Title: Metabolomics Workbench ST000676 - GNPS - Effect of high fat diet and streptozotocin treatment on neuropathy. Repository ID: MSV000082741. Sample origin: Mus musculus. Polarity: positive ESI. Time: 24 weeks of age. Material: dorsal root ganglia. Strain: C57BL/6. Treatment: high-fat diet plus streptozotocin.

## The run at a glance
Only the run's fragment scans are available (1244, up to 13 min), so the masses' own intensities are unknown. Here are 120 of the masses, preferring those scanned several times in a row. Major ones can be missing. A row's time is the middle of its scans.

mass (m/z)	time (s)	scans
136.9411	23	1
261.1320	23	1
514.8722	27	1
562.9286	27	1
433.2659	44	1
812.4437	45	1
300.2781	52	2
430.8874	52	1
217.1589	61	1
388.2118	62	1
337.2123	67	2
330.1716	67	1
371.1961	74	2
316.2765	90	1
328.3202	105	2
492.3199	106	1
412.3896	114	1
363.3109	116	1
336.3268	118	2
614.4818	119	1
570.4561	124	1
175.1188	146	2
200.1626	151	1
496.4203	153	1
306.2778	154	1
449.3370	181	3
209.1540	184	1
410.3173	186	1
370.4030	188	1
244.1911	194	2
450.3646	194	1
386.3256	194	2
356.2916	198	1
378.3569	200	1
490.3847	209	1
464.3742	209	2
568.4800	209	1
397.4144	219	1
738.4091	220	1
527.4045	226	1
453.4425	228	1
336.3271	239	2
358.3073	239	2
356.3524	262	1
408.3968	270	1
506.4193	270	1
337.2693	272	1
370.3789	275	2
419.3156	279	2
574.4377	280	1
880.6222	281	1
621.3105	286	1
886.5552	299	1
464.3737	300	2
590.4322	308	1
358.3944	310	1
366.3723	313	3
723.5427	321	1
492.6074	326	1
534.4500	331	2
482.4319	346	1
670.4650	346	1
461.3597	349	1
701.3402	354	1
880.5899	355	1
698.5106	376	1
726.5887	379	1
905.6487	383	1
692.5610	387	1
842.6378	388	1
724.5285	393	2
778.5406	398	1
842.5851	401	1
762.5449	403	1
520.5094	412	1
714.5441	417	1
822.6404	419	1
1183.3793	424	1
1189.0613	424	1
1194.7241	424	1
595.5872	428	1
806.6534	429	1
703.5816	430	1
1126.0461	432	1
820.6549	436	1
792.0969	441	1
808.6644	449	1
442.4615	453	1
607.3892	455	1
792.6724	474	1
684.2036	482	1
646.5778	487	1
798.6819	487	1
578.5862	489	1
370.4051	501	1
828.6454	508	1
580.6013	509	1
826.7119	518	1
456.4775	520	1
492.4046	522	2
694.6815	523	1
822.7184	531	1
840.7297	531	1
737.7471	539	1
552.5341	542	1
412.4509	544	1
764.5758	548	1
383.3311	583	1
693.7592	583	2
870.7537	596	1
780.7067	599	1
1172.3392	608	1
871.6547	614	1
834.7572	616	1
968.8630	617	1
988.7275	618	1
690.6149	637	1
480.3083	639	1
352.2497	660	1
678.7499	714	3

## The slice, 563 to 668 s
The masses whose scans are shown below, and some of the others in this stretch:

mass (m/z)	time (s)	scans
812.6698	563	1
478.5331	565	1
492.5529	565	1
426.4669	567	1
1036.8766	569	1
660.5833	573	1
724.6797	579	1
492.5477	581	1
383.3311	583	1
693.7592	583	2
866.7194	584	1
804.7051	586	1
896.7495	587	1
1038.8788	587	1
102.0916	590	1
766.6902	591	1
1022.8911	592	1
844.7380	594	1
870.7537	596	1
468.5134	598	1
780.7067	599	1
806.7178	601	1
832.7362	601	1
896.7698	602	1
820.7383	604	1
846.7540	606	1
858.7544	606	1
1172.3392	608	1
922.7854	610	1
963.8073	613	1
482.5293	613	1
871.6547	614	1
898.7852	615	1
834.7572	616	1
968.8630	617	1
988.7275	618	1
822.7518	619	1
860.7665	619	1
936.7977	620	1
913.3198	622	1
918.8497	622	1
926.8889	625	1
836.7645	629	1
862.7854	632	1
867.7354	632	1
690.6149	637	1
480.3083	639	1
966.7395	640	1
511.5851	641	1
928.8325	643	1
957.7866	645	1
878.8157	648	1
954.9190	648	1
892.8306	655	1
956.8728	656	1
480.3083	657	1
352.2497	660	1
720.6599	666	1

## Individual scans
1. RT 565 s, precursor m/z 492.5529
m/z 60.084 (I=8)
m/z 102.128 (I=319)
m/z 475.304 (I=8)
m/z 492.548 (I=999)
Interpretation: The ion is C34H70N+. Confidence 0.98.
Fragment ions: 102.128 C6H16N+ | 492.548 C34H70N+ (precursor)

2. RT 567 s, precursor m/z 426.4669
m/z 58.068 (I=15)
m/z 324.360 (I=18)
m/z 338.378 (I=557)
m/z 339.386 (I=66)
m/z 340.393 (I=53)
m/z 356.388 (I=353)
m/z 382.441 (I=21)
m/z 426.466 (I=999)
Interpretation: The ion is C28H60NO+. Confidence 0.98. Likely class: Organonitrogen compounds.
Fragment ions: 338.378 C23H48N+ loss of C5H12O | 340.393 C23H50N+ loss of C5H10O | 356.388 C23H50NO+ loss of C5H10 | 426.466 C28H60NO+ (precursor)

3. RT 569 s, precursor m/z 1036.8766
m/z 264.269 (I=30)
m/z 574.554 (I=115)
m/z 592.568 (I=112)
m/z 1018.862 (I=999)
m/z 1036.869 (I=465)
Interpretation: Ion C62H118NO10+, likely [M+H]+ of C62H117NO10; structure open. Confidence 0.98.
Fragment ions: 574.554 C38H72NO2+ | 592.568 C38H74NO3+ | 1018.862 C62H116NO9+ loss of H2O | 1036.869 C62H118NO10+ (precursor)

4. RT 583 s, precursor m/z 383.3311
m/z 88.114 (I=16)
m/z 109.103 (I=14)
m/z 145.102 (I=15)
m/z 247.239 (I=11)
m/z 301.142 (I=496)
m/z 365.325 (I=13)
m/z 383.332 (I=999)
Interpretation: Best ion formula, uncertain: C27H43O+. The call may need more than this one scan.

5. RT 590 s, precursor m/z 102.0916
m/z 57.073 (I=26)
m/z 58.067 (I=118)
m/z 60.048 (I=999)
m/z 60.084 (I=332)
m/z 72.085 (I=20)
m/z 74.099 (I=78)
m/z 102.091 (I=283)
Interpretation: Best ion formula, uncertain: C5H12NO+.

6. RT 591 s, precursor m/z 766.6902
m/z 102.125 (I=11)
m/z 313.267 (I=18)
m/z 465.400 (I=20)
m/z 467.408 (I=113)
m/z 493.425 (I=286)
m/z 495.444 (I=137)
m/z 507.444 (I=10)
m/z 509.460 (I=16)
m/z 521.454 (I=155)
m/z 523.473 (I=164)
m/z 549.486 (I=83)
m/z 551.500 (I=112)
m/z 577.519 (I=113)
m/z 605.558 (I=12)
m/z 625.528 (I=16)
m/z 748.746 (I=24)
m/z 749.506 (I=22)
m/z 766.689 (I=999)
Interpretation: triacylglycerol; TG 44:1; C47H88O6; [M+NH4]+. Sum composition; the individual chains are not resolved.
Fragment ions: 467.408 C29H55O4+ | 493.425 C31H57O4+ | 495.444 C31H59O4+ | 521.454 C33H61O4+ | 523.473 C33H63O4+ | 549.486 C35H65O4+ | 551.500 C35H67O4+ | 577.519 C37H69O4+ | 766.689 C47H92NO6+ (precursor)

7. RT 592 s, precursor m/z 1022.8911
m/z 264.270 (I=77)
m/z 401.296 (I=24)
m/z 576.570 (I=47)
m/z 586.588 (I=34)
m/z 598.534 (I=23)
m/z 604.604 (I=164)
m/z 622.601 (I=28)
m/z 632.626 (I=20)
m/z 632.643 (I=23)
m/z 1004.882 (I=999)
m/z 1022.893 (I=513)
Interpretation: Ion C62H120NO9+, likely [M+H]+ of C62H119NO9; structure open. Confidence 0.96. Likely class: Sphingolipids.
Fragment ions: 264.270 C18H34N+ | 576.570 C38H74NO2+ | 604.604 C40H78NO2+ | 1004.882 C62H118NO8+ loss of H2O | 1022.893 C62H120NO9+ (precursor)
Chance of each structure for C62H119NO9 [M+H]+: CCCCCCCCCCCCCC=CC(O)C(COC1OC(CO)C(O)C(O)C1OC(=O)CCCCCCCCCCCCCCC)NC(=O)CCCCCCCCCCCCCCCCCCCCC (in silico) (20%) | CCCCCCCCCCCCCC=CC(O)C(COC1OC(COC(=O)CCCCCCCCCCCCCCC)C(O)C(O)C1O)NC(=O)CCCCCCCCCCCCCCCCCCCCC (in silico) (4%) | other (76%)

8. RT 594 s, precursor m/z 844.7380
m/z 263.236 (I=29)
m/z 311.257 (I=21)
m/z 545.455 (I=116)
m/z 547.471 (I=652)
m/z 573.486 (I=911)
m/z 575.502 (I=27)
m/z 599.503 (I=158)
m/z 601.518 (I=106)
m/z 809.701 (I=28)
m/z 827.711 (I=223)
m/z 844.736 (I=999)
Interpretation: [M+NH4]+ of TG 50:4, C53H94O6 (rule-based lipid annotation).
Fragment ions: 545.455 C35H61O4+ | 547.471 C35H63O4+ | 573.486 C37H65O4+ | 599.503 C39H67O4+ | 601.518 C39H69O4+ | 827.711 C53H95O6+ loss of NH3 | 844.736 C53H98NO6+ (precursor)

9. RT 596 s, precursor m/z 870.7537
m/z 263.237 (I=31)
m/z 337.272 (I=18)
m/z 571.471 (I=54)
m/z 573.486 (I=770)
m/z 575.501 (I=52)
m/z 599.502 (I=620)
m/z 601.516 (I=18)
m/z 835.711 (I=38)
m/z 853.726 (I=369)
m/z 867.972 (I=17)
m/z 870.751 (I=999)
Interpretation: triacylglycerol; TG 52:5; C55H96O6; [M+NH4]+.
Fragment ions: 263.237 C18H31O+ | 571.471 C37H63O4+ | 573.486 C37H65O4+ | 575.501 C37H67O4+ | 599.502 C39H67O4+ | 853.726 C55H97O6+ loss of NH3 | 870.751 C55H100NO6+ (precursor)

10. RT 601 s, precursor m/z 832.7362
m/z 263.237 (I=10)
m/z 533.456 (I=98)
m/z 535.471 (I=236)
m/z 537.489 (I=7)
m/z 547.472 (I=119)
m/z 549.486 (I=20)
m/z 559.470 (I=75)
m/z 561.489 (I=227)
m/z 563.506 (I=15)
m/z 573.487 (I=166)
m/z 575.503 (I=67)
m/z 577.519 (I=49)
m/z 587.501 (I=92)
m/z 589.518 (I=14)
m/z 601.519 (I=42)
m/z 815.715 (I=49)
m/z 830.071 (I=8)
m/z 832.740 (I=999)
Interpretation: triacylglycerol; TG 49:3; C52H94O6; [M+NH4]+.
Fragment ions: 263.237 C18H31O+ | 533.456 C34H61O4+ | 535.471 C34H63O4+ | 547.472 C35H63O4+ | 549.486 C35H65O4+ | 559.470 C36H63O4+ | 561.489 C36H65O4+ | 563.506 C36H67O4+ | 573.487 C37H65O4+ | 575.503 C37H67O4+ | 577.519 C37H69O4+ | 587.501 C38H67O4+ | 589.518 C38H69O4+ | 601.519 C39H69O4+ | 815.715 C52H95O6+ loss of NH3 | 832.740 C52H98NO6+ (precursor)

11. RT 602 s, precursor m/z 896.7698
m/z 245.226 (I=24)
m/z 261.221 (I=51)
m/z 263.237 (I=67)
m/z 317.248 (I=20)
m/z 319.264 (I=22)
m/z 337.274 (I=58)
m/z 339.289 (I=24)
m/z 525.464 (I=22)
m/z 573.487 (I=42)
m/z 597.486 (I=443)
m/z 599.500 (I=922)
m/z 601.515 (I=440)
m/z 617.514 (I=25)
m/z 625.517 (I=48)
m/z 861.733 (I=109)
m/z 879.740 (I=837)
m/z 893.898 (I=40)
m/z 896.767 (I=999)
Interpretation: triacylglycerol; TG 54:6; C57H98O6; [M+NH4]+.
Fragment ions: 261.221 C18H29O+ | 263.237 C18H31O+ | 337.274 C21H37O3+ | 573.487 C37H65O4+ | 597.486 C39H65O4+ | 599.500 C39H67O4+ | 625.517 C41H69O4+ | 861.733 C57H97O5+ loss of H2O + NH3 | 879.740 C57H99O6+ loss of NH3 | 896.767 C57H102NO6+ (precursor)

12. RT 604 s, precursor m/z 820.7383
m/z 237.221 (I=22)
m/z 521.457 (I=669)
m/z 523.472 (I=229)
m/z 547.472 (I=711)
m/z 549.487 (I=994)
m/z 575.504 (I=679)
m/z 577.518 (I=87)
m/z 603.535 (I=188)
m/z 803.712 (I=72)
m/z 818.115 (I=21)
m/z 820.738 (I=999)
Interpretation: Level 3: TG 48:2 | C51H94O6 | [M+NH4]+. Only the total of carbons and double bonds is known.
Fragment ions: 521.457 C33H61O4+ | 523.472 C33H63O4+ | 547.472 C35H63O4+ | 549.487 C35H65O4+ | 575.504 C37H67O4+ | 577.518 C37H69O4+ | 603.535 C39H71O4+ | 803.712 C51H95O6+ loss of NH3 | 820.738 C51H98NO6+ (precursor)

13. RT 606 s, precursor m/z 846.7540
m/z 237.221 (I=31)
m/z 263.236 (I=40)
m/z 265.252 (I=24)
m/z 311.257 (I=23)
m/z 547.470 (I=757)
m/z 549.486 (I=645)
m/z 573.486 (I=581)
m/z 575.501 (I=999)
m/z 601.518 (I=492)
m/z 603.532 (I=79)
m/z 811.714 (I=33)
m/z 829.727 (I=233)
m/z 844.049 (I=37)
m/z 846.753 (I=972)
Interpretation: [M+NH4]+ of TG 50:3, C53H96O6 (rule-based lipid annotation). Only the total of carbons and double bonds is known.
Fragment ions: 263.236 C18H31O+ | 547.470 C35H63O4+ | 549.486 C35H65O4+ | 573.486 C37H65O4+ | 575.501 C37H67O4+ | 601.518 C39H69O4+ | 603.532 C39H71O4+ | 829.727 C53H97O6+ loss of NH3 | 846.753 C53H100NO6+ (precursor)

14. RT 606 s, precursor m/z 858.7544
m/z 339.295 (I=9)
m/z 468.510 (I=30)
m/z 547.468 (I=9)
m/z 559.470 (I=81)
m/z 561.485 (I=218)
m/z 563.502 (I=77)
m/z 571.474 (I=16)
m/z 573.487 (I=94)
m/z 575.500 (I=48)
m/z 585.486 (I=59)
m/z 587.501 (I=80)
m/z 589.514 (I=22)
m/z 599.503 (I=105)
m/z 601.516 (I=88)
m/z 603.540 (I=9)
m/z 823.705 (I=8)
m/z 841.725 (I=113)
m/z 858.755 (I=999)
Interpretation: Lipid: TG 51:4 (C54H96O6, [M+NH4]+). Only the total of carbons and double bonds is known.
Fragment ions: 559.470 C36H63O4+ | 561.485 C36H65O4+ | 563.502 C36H67O4+ | 571.474 C37H63O4+ | 573.487 C37H65O4+ | 575.500 C37H67O4+ | 585.486 C38H65O4+ | 587.501 C38H67O4+ | 599.503 C39H67O4+ | 841.725 C54H97O6+ loss of NH3 | 858.755 C54H100NO6+ (precursor)

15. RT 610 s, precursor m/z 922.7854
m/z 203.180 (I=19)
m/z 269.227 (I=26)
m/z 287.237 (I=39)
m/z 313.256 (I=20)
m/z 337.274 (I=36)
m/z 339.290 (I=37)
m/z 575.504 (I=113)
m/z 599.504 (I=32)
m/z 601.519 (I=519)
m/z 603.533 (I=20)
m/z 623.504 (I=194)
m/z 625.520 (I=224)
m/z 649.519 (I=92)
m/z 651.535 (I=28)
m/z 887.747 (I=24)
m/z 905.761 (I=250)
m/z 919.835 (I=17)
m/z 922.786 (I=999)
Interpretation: Lipid: TG 56:7 (C59H100O6, [M+NH4]+). Sum composition; the individual chains are not resolved.
Fragment ions: 269.227 C20H29+ | 287.237 C20H31O+ | 337.274 C21H37O3+ | 339.290 C21H39O3+ | 575.504 C37H67O4+ | 599.504 C39H67O4+ | 601.519 C39H69O4+ | 623.504 C41H67O4+ | 625.520 C41H69O4+ | 649.519 C43H69O4+ | 651.535 C43H71O4+ | 887.747 C59H99O5+ loss of H2O + NH3 | 905.761 C59H101O6+ loss of NH3 | 922.786 C59H104NO6+ (precursor)

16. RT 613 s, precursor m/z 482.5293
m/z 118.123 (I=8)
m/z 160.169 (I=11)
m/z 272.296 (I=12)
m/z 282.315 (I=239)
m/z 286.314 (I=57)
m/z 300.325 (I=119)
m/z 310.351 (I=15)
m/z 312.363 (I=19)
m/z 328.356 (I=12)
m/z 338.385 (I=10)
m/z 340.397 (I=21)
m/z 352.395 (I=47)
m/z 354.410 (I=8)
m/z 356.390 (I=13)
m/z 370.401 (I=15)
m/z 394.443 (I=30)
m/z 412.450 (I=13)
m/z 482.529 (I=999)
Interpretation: The ion is C32H68NO+. Confidence 0.96.
Fragment ions: 160.169 C9H22NO+ | 272.296 C17H38NO+ | 282.315 C19H40N+ | 300.325 C19H42NO+ | 312.363 C21H46N+ | 328.356 C21H46NO+ | 352.395 C24H50N+ | 356.390 C23H50NO+ | 394.443 C27H56N+ loss of C5H12O | 412.450 C27H58NO+ loss of C5H10 | 482.529 C32H68NO+ (precursor)

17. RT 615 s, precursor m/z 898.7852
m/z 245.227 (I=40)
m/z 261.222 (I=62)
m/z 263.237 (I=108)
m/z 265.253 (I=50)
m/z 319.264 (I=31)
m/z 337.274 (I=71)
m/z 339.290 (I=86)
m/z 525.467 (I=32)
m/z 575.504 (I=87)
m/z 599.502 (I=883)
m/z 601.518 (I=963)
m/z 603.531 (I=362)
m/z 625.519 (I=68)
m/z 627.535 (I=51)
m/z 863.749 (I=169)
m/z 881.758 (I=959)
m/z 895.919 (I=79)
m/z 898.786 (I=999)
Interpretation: Level 3: TG 54:5 | C57H100O6 | [M+NH4]+. Only the total of carbons and double bonds is known.
Fragment ions: 245.227 C18H29+ | 261.222 C18H29O+ | 263.237 C18H31O+ | 265.253 C18H33O+ | 337.274 C21H37O3+ | 339.290 C21H39O3+ | 575.504 C37H67O4+ | 599.502 C39H67O4+ | 601.518 C39H69O4+ | 625.519 C41H69O4+ | 627.535 C41H71O4+ | 863.749 C57H99O5+ loss of H2O + NH3 | 881.758 C57H101O6+ loss of NH3 | 898.786 C57H104NO6+ (precursor)

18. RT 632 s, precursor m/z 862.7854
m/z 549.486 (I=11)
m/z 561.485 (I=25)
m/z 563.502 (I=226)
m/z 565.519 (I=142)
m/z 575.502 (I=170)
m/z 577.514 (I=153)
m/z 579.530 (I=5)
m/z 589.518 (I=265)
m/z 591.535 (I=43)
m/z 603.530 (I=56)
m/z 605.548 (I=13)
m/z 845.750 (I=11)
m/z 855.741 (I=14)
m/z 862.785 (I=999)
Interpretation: Lipid: TG 51:2 (C54H100O6, [M+NH4]+). Sum composition; the individual chains are not resolved.
Fragment ions: 549.486 C35H65O4+ | 561.485 C36H65O4+ | 563.502 C36H67O4+ | 565.519 C36H69O4+ | 575.502 C37H67O4+ | 589.518 C38H69O4+ | 591.535 C38H71O4+ | 605.548 C39H73O4+ | 862.785 C54H104NO6+ (precursor)

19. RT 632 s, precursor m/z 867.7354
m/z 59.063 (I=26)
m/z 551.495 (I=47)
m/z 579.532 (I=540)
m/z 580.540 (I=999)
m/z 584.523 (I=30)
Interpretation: Elutes with scan 18, and together they fit one molecule, C54H100O6, as [M+NH4]+ there and [M+Na]+ here. So this ion is probably C54H100NaO6+.

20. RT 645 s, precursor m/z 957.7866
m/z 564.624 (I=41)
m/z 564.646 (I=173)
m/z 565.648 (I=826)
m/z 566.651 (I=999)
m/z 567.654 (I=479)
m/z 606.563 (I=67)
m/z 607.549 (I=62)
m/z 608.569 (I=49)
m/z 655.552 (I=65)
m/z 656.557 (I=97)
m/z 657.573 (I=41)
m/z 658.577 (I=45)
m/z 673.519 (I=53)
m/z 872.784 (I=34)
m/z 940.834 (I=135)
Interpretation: The ion is C61H106NaO6+. Another ion of the same compound would help confirm this.

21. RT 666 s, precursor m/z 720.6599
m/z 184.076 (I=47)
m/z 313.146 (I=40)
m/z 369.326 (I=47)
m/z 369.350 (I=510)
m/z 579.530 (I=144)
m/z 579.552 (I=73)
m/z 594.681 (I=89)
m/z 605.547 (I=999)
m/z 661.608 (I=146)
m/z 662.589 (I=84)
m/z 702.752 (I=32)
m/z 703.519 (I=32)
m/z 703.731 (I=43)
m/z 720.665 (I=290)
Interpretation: Best ion formula, uncertain: C49H86NO2+. This scan alone may not settle the call.

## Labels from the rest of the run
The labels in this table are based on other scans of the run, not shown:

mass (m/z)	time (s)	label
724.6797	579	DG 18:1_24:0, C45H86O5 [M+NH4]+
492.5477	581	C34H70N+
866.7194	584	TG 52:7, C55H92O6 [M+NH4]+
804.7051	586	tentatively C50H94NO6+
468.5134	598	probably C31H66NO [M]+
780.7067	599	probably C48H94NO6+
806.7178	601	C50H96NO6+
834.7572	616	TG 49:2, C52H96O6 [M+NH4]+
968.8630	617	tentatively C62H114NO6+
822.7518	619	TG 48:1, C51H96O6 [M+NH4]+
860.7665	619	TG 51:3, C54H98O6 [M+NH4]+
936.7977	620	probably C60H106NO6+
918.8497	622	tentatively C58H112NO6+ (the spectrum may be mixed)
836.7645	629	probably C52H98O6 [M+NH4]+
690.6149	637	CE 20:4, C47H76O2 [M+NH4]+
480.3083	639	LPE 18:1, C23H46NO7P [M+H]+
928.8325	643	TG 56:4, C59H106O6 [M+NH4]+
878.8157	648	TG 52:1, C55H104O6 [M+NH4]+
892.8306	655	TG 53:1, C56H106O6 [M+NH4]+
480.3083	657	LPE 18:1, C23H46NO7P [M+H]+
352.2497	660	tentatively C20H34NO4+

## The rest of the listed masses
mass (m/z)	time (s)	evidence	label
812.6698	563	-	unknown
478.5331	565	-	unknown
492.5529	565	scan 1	C34H70N+
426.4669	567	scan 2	C28H60NO+
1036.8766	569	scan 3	probably C62H117NO10 [M+H]+
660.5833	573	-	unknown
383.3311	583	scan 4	tentatively C27H43O+
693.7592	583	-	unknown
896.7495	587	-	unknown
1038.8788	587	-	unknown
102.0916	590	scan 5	tentatively C5H12NO+
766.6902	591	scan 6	TG 44:1, C47H88O6 [M+NH4]+
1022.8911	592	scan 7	probably C62H119NO9 [M+H]+
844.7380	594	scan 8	TG 50:4, C53H94O6 [M+NH4]+
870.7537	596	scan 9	TG 52:5, C55H96O6 [M+NH4]+
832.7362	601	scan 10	TG 49:3, C52H94O6 [M+NH4]+
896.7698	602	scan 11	TG 54:6, C57H98O6 [M+NH4]+
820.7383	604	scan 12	TG 48:2, C51H94O6 [M+NH4]+
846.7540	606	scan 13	TG 50:3, C53H96O6 [M+NH4]+
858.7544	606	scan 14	TG 51:4, C54H96O6 [M+NH4]+
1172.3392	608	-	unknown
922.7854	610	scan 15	TG 56:7, C59H100O6 [M+NH4]+
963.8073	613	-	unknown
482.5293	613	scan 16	C32H68NO+
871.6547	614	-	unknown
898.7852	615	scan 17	TG 54:5, C57H100O6 [M+NH4]+
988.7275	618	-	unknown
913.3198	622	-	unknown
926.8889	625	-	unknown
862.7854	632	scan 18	TG 51:2, C54H100O6 [M+NH4]+
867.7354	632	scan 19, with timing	probably [M+Na]+ of the molecule that gives 862.7854 (TG 51:2)
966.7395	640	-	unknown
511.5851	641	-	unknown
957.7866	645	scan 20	probably C61H106NaO6+
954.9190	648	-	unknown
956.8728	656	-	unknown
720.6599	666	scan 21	tentatively C49H86NO2+

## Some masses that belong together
- At 632 s, 2 masses probably come from one molecule, TG 51:2 (C54H100O6): 862.7854 [M+NH4]+ and 867.7354 [M+Na]+.